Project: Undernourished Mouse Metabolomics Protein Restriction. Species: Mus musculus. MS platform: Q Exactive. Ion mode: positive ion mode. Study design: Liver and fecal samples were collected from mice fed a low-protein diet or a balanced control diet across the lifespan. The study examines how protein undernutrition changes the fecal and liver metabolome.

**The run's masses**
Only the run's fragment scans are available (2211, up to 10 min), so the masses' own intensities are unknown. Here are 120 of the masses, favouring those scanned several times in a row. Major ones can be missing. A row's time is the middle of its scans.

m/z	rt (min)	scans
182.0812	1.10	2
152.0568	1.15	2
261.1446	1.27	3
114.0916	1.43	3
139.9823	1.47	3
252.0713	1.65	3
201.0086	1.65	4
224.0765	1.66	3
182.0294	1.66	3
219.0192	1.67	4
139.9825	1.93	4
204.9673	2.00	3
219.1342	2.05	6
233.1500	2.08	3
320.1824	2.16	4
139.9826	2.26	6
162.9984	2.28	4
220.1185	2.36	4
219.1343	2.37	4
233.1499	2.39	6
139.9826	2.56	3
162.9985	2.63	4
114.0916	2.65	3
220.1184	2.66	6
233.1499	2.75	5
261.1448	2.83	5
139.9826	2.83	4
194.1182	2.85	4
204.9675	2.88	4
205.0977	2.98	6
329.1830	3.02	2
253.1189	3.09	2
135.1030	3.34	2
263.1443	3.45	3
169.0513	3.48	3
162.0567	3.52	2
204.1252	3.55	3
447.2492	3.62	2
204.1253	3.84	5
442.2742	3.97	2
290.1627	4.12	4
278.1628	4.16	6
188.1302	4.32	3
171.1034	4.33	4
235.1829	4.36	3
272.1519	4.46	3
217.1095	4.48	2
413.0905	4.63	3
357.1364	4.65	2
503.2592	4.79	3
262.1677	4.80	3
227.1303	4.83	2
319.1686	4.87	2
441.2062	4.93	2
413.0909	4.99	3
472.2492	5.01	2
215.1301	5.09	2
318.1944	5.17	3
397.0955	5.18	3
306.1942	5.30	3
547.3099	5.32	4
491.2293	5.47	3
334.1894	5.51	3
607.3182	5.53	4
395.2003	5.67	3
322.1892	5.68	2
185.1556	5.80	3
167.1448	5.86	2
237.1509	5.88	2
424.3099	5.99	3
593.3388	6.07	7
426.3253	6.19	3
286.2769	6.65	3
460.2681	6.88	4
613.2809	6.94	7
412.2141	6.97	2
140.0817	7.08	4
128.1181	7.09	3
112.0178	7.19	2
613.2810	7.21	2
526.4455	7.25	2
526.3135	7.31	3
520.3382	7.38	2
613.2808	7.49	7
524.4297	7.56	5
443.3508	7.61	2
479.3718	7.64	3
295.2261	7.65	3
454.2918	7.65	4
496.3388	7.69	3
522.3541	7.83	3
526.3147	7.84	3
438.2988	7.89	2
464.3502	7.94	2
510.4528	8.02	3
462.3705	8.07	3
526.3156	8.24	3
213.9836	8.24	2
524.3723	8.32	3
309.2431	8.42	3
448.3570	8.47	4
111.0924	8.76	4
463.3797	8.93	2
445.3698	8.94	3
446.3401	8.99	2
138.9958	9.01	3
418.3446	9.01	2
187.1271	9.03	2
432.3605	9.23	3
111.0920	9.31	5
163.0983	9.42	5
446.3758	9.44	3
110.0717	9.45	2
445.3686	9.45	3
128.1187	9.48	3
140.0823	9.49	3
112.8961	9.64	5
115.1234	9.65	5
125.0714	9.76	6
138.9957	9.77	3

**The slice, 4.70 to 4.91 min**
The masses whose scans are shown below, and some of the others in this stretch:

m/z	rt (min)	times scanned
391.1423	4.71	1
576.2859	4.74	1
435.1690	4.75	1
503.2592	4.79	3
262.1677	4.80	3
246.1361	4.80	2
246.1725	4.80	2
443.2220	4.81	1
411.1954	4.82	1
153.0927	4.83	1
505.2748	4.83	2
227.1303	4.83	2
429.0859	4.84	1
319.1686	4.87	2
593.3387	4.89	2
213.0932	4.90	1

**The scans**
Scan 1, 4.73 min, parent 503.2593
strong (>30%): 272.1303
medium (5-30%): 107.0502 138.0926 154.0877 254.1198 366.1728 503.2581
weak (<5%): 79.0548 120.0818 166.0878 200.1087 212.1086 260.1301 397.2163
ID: Best ion formula, uncertain: C30H35N2O5+.
Annotated peaks:
503.2581 C30H35N2O5+ precursor
366.1728 C22H24NO4+ loss of C8H11NO
272.1303 C16H18NO3+
260.1301 C15H18NO3+
254.1198 C16H16NO2+
212.1086 C14H14NO+
154.0877 C8H12NO2+
138.0926 C8H12NO+
107.0502 C7H7O+

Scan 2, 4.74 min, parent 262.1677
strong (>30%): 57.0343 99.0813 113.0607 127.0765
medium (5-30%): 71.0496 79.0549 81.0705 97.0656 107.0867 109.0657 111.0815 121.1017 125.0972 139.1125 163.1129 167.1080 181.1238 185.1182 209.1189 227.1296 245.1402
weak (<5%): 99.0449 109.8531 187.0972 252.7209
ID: C12H24NO5+; most likely C12H20O5 as [M+NH4]+. No structure assigned. A better scan would help confirm this.
Annotated peaks:
245.1402 C12H21O5+ loss of NH3
227.1296 C12H19O4+ loss of H2O + NH3
209.1189 C12H17O3+ loss of 2 H2O + NH3
187.0972 C9H15O4+ loss of C3H9NO
185.1182 C10H17O3+ loss of C2H7NO2
181.1238 C11H17O2+
167.1080 C10H15O2+
163.1129 C11H15O+
139.1125 C9H15O+ loss of C3H9NO4
127.0765 C7H11O2+ loss of C5H13NO3
125.0972 C8H13O+ loss of C4H11NO4
121.1017 C9H13+
113.0607 C6H9O2+ loss of C6H15NO3
111.0815 C7H11O+ loss of C5H13NO4
109.0657 C7H9O+
107.0867 C8H11+
99.0813 C6H11O+ loss of C6H13NO4
99.0449 C5H7O2+ loss of C7H17NO3
97.0656 C6H9O+ loss of C6H15NO4
81.0705 C6H9+ loss of C6H15NO5
79.0549 C6H7+
71.0496 C4H7O+ loss of C8H17NO4
57.0343 C3H5O+

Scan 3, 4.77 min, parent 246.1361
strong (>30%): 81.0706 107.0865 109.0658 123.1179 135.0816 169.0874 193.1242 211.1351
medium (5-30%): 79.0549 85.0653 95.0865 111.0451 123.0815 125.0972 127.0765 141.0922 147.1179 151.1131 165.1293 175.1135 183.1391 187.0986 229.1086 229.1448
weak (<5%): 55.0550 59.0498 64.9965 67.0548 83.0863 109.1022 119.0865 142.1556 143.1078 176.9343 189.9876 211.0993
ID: C11H20NO5+; most likely C11H16O5 as [M+NH4]+. No structure assigned. A better scan would help confirm this.
Annotated peaks:
229.1086 C11H17O5+ loss of NH3
187.0986 C9H15O4+ loss of C2H5NO
169.0874 C9H13O3+ loss of C2H7NO2
151.1131 C10H15O+ loss of CH5NO4
141.0922 C8H13O2+ loss of C3H7NO3
135.0816 C9H11O+
127.0765 C7H11O2+ loss of C4H9NO3
125.0972 C8H13O+ loss of C3H7NO4
123.1179 C9H15+ loss of C2H5NO5
123.0815 C8H11O+ loss of C3H9NO4
119.0865 C9H11+
111.0451 C6H7O2+ loss of C5H13NO3
109.1022 C8H13+ loss of C3H7NO5
109.0658 C7H9O+ loss of C4H11NO4
107.0865 C8H11+ loss of C3H9NO5
95.0865 C7H11+ loss of C4H9NO5
85.0653 C5H9O+ loss of C6H11NO4
83.0863 C6H11+ loss of C5H9NO5
81.0706 C6H9+ loss of C5H11NO5
79.0549 C6H7+ loss of C5H13NO5
67.0548 C5H7+ loss of C6H13NO5

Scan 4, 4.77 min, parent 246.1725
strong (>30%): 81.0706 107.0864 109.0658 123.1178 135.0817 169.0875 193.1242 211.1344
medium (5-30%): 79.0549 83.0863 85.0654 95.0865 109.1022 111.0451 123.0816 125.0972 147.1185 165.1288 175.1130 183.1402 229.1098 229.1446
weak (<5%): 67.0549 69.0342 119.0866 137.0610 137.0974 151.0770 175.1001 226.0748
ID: Best ion formula, uncertain: C12H24NO4+. This ion alone may not settle the call.
Annotated peaks:
229.1446 C12H21O4+ loss of NH3
211.1344 C12H19O3+ loss of H2O + NH3
193.1242 C12H17O2+ loss of 2 H2O + NH3
183.1402 C11H19O2+ loss of CH5NO2
175.1130 C12H15O+
169.0875 C9H13O3+
165.1288 C11H17O+
147.1185 C11H15+
135.0817 C9H11O+
125.0972 C8H13O+ loss of C4H11NO3
123.1178 C9H15+ loss of C3H9NO4
123.0816 C8H11O+
119.0866 C9H11+
111.0451 C6H7O2+
109.1022 C8H13+ loss of C4H11NO4
109.0658 C7H9O+
107.0864 C8H11+
95.0865 C7H11+ loss of C5H13NO4
85.0654 C5H9O+ loss of C7H15NO3
83.0863 C6H11+ loss of C6H13NO4
81.0706 C6H9+ loss of C6H15NO4
79.0549 C6H7+
69.0342 C4H5O+ loss of C8H19NO3

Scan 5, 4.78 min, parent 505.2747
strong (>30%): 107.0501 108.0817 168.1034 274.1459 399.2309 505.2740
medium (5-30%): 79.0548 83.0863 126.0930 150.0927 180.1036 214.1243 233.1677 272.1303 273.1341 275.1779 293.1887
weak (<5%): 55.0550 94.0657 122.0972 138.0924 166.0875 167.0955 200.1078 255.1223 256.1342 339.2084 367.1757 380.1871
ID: Best ion formula, uncertain: C30H37N2O5+.
Annotated peaks:
505.2740 C30H37N2O5+ precursor
380.1871 C23H26NO4+ loss of C7H11NO
274.1459 C16H20NO3+
272.1303 C16H18NO3+
233.1677 C14H21N2O+
214.1243 C14H16NO+
180.1036 C10H14NO2+
168.1034 C9H14NO2+
150.0927 C9H12NO+
126.0930 C7H12NO+
108.0817 C7H10N+
107.0501 C7H7O+
83.0863 C6H11+
79.0548 C6H7+

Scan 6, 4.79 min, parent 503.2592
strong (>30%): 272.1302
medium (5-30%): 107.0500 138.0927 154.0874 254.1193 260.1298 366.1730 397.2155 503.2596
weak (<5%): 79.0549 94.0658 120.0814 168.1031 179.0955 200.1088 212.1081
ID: Best ion formula, uncertain: C30H35N2O5+.
Annotated peaks:
503.2596 C30H35N2O5+ precursor
272.1302 C16H18NO3+
260.1298 C15H18NO3+
254.1193 C16H16NO2+
212.1081 C14H14NO+
154.0874 C8H12NO2+
138.0927 C8H12NO+
107.0500 C7H7O+

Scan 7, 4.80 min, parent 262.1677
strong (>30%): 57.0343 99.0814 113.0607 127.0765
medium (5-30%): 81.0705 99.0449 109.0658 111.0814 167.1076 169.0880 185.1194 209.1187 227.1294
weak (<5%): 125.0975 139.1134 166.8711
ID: Tentatively 4-Oxododecanedioic acid, O=C(O)CCCCCCCC(=O)CCC(=O)O or a related isomer (C12H20O5, [M+NH4]+). A better scan would help confirm this.
Structure candidates for C12H20O5 [M+NH4]+, most likely first:
4-Oxododecanedioic acid, O=C(O)CCCCCCCC(=O)CCC(=O)O 0.22
6-Oxododecanedioic acid, O=C(O)CCCCCC(=O)CCCCC(=O)O 0.06
other 0.72
Annotated peaks:
227.1294 C12H19O4+ loss of H2O + NH3
209.1187 C12H17O3+ loss of 2 H2O + NH3
185.1194 C10H17O3+ loss of C2H7NO2
169.0880 C9H13O3+
167.1076 C10H15O2+
139.1134 C9H15O+ loss of C3H9NO4
127.0765 C7H11O2+ loss of C5H13NO3
125.0975 C8H13O+ loss of C4H11NO4
113.0607 C6H9O2+ loss of C6H15NO3
111.0814 C7H11O+ loss of C5H13NO4
109.0658 C7H9O+
99.0814 C6H11O+ loss of C6H13NO4
99.0449 C5H7O2+ loss of C7H17NO3
81.0705 C6H9+ loss of C6H15NO5
57.0343 C3H5O+

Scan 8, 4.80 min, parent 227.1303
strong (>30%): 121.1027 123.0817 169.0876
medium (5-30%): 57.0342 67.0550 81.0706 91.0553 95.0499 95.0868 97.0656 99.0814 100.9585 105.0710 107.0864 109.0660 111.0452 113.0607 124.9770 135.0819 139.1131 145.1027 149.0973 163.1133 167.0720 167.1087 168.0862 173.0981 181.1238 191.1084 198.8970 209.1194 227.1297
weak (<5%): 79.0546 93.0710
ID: Appears at about the same time as scan 7, and together they fit one molecule, C12H20O5, as [M+NH4]+ there and [M+H-H2O]+ here. So this ion is probably C12H19O4+.
Annotated peaks:
227.1297 C12H19O4+ precursor
209.1194 C12H17O3+ loss of H2O
191.1084 C12H15O2+ loss of 2 H2O
181.1238 C11H17O2+ loss of CH2O2
173.0981 C12H13O+ loss of 3 H2O
169.0876 C9H13O3+ loss of C3H6O
167.1087 C10H15O2+ loss of C2H4O2
167.0720 C9H11O3+ loss of C3H8O
163.1133 C11H15O+ loss of CH2O2 + H2O
149.0973 C10H13O+ loss of C2H6O3
145.1027 C11H13+
139.1131 C9H15O+ loss of C3H4O3
135.0819 C9H11O+ loss of C3H8O3
123.0817 C8H11O+ loss of C4H8O3
121.1027 C9H13+ loss of C3H6O4
113.0607 C6H9O2+ loss of C6H10O2
111.0452 C6H7O2+ loss of C6H12O2
109.0660 C7H9O+ loss of C5H10O3
107.0864 C8H11+ loss of C4H8O4
105.0710 C8H9+ loss of C4H10O4
99.0814 C6H11O+ loss of C6H8O3
97.0656 C6H9O+ loss of C6H10O3
95.0868 C7H11+ loss of C5H8O4
95.0499 C6H7O+ loss of C6H12O3
93.0710 C7H9+ loss of C5H10O4
91.0553 C7H7+ loss of C5H12O4
81.0706 C6H9+ loss of C6H10O4
79.0546 C6H7+ loss of C6H12O4
67.0550 C5H7+ loss of C7H12O4
57.0342 C3H5O+ loss of C9H14O3

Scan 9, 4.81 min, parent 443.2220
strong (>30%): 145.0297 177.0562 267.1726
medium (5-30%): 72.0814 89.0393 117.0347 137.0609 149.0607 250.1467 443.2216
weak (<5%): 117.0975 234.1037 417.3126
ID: Ion formula C24H31N2O6+; adduct and structure open. Class: Cinnamic acids and derivatives.
Annotated peaks:
443.2216 C24H31N2O6+ precursor
177.0562 C10H9O3+
149.0607 C9H9O2+
145.0297 C9H5O2+
137.0609 C8H9O2+
117.0347 C8H5O+
89.0393 C7H5+
72.0814 C4H10N+

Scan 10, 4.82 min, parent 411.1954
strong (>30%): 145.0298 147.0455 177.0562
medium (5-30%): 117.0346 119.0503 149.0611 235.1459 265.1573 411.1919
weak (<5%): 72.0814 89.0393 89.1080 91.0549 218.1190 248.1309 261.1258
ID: [M+H]+ of C23H26N2O5; best candidate, uncertain: COc1cc(C=CC(=O)NCCCCNC(=O)C=Cc2ccc(O)cc2)ccc1O. Class: Cinnamic acids and derivatives. A better scan would help confirm this.
Structure candidates for C23H26N2O5 [M+H]+, most likely first:
COc1cc(C=CC(=O)NCCCCNC(=O)C=Cc2ccc(O)cc2)ccc1O 0.63
Coumaroyl feruloylputrescine, COc1cc(C=CC(=O)N(CCCCN)C(=O)C=Cc2ccc(O)cc2)ccc1O 0.03
other 0.34
Annotated peaks:
411.1919 C23H27N2O5+ precursor
218.1190 C13H16NO2+ loss of C10H11NO3
177.0562 C10H9O3+
149.0611 C9H9O2+
147.0455 C9H7O2+
145.0298 C9H5O2+
119.0503 C8H7O+
117.0346 C8H5O+
89.0393 C7H5+
72.0814 C4H10N+

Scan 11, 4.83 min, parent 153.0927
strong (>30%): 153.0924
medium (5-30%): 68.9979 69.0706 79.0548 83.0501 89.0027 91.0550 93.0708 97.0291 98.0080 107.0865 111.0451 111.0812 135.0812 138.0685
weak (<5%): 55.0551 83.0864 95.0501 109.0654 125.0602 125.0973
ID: Ion formula C9H13O2+; adduct and structure open.
Annotated peaks:
153.0924 C9H13O2+ precursor
135.0812 C9H11O+ loss of H2O
125.0973 C8H13O+ loss of CO
125.0602 C7H9O2+ loss of C2H4
111.0812 C7H11O+ loss of C2H2O
111.0451 C6H7O2+ loss of C3H6
109.0654 C7H9O+ loss of C2H4O
107.0865 C8H11+ loss of CH2O2
97.0291 C5H5O2+ loss of C4H8
95.0501 C6H7O+ loss of C3H6O
93.0708 C7H9+ loss of C2H4O2
91.0550 C7H7+ loss of C2H6O2
83.0864 C6H11+ loss of C3H2O2
83.0501 C5H7O+ loss of C4H6O
79.0548 C6H7+ loss of C3H6O2
69.0706 C5H9+ loss of C4H4O2
68.9979 C3HO2+ loss of C6H12
55.0551 C4H7+ loss of C5H6O2

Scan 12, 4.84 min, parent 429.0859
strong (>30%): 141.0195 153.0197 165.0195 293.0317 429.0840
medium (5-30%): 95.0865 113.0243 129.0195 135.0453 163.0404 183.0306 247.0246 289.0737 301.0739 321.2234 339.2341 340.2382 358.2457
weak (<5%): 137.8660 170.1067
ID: Best ion formula, uncertain: C21H17O10+.
Annotated peaks:
429.0840 C21H17O10+ precursor
301.0739 C16H13O6+ loss of C5H4O4
293.0317 C13H9O8+ loss of C8H8O2
289.0737 C15H13O6+ loss of C6H4O4
247.0246 C12H7O6+ loss of C9H10O4
183.0306 C8H7O5+
165.0195 C8H5O4+
163.0404 C9H7O3+
153.0197 C7H5O4+
141.0195 C6H5O4+
135.0453 C8H7O2+
129.0195 C5H5O4+
113.0243 C5H5O3+

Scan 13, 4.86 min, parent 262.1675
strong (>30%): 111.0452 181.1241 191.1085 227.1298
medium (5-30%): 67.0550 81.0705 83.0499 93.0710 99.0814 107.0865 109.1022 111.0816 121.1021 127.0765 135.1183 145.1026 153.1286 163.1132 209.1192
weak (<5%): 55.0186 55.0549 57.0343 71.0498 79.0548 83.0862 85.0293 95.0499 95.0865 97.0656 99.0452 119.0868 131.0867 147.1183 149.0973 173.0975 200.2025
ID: C12H24NO5+; most likely C12H20O5 as [M+NH4]+. No structure assigned. A better scan would help confirm this.
Annotated peaks:
227.1298 C12H19O4+ loss of H2O + NH3
209.1192 C12H17O3+ loss of 2 H2O + NH3
191.1085 C12H15O2+
181.1241 C11H17O2+
163.1132 C11H15O+
153.1286 C10H17O+ loss of C2H7NO4
145.1026 C11H13+
135.1183 C10H15+
127.0765 C7H11O2+ loss of C5H13NO3
121.1021 C9H13+
111.0816 C7H11O+ loss of C5H13NO4
111.0452 C6H7O2+
109.1022 C8H13+ loss of C4H11NO5
107.0865 C8H11+
99.0814 C6H11O+ loss of C6H13NO4
93.0710 C7H9+
83.0499 C5H7O+ loss of C7H17NO4
81.0705 C6H9+ loss of C6H15NO5
79.0548 C6H7+
67.0550 C5H7+ loss of C7H17NO5
55.0186 C3H3O+

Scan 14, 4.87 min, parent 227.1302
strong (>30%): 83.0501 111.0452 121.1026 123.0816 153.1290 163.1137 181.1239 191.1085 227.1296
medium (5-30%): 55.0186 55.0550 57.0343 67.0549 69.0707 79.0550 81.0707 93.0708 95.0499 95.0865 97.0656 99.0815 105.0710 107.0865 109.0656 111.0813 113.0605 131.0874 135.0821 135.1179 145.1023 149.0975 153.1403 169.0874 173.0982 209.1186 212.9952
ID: Elutes with scan 7, and the two masses fit one molecule, C12H20O5, as [M+NH4]+ there and [M+H-H2O]+ here. So this ion is probably C12H19O4+.
Annotated peaks:
227.1296 C12H19O4+ precursor
209.1186 C12H17O3+ loss of H2O
191.1085 C12H15O2+ loss of 2 H2O
181.1239 C11H17O2+ loss of CH2O2
173.0982 C12H13O+ loss of 3 H2O
169.0874 C9H13O3+ loss of C3H6O
163.1137 C11H15O+ loss of CH2O2 + H2O
153.1290 C10H17O+ loss of C2H2O3
149.0975 C10H13O+ loss of C2H6O3
145.1023 C11H13+
135.1179 C10H15+ loss of C2H4O4
135.0821 C9H11O+ loss of C3H8O3
131.0874 C10H11+
123.0816 C8H11O+ loss of C4H8O3
121.1026 C9H13+ loss of C3H6O4
113.0605 C6H9O2+ loss of C6H10O2
111.0813 C7H11O+ loss of C5H8O3
111.0452 C6H7O2+ loss of C6H12O2
109.0656 C7H9O+ loss of C5H10O3
107.0865 C8H11+ loss of C4H8O4
105.0710 C8H9+ loss of C4H10O4
99.0815 C6H11O+ loss of C6H8O3
97.0656 C6H9O+ loss of C6H10O3
95.0865 C7H11+ loss of C5H8O4
95.0499 C6H7O+ loss of C6H12O3
93.0708 C7H9+ loss of C5H10O4
83.0501 C5H7O+ loss of C7H12O3
81.0707 C6H9+ loss of C6H10O4
79.0550 C6H7+ loss of C6H12O4
69.0707 C5H9+ loss of C7H10O4
67.0549 C5H7+ loss of C7H12O4
57.0343 C3H5O+ loss of C9H14O3
55.0550 C4H7+ loss of C8H12O4
55.0186 C3H3O+ loss of C9H16O3

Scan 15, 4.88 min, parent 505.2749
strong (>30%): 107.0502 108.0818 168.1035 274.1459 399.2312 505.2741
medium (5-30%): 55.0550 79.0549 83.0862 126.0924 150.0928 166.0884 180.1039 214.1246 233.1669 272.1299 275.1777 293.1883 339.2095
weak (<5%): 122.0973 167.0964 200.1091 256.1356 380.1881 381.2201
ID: Best ion formula, uncertain: C30H37N2O5+. A better scan would help confirm this.
Annotated peaks:
505.2741 C30H37N2O5+ precursor
274.1459 C16H20NO3+
272.1299 C16H18NO3+
256.1356 C16H18NO2+
233.1669 C14H21N2O+
214.1246 C14H16NO+
180.1039 C10H14NO2+
168.1035 C9H14NO2+
166.0884 C9H12NO2+
150.0928 C9H12NO+
126.0924 C7H12NO+
108.0818 C7H10N+
107.0502 C7H7O+
83.0862 C6H11+
79.0549 C6H7+
55.0550 C4H7+

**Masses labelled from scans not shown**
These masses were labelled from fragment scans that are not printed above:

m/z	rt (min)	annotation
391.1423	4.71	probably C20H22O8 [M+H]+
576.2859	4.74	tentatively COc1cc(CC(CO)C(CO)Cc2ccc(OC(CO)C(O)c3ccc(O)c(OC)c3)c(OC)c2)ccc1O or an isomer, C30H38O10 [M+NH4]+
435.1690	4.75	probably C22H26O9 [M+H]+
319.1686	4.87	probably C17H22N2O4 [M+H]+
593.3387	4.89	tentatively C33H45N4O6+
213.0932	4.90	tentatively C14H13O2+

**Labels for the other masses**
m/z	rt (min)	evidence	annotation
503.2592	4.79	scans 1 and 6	tentatively C30H35N2O5+
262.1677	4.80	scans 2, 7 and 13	tentatively 4-Oxododecanedioic acid or an isomer, C12H20O5 [M+NH4]+
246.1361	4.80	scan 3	probably C11H16O5 [M+NH4]+
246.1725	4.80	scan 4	tentatively C12H24NO4+
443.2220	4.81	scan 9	C24H31N2O6+
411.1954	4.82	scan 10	tentatively COc1cc(C=CC(=O)NCCCCNC(=O)C=Cc2ccc(O)cc2)ccc1O, C23H26N2O5 [M+H]+
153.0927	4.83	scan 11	C9H13O2+
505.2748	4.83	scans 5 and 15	tentatively C30H37N2O5+
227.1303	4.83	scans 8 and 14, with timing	probably [M+H-H2O]+ of the molecule that gives 262.1677 (tentatively 4-Oxododecanedioic acid or an isomer)
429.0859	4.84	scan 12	tentatively C21H17O10+

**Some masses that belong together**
- At 4.80 min, 2 masses probably come from one molecule, tentatively 4-Oxododecanedioic acid or an isomer (C12H20O5): 262.1677 [M+NH4]+ and 227.1303 [M+H-H2O]+.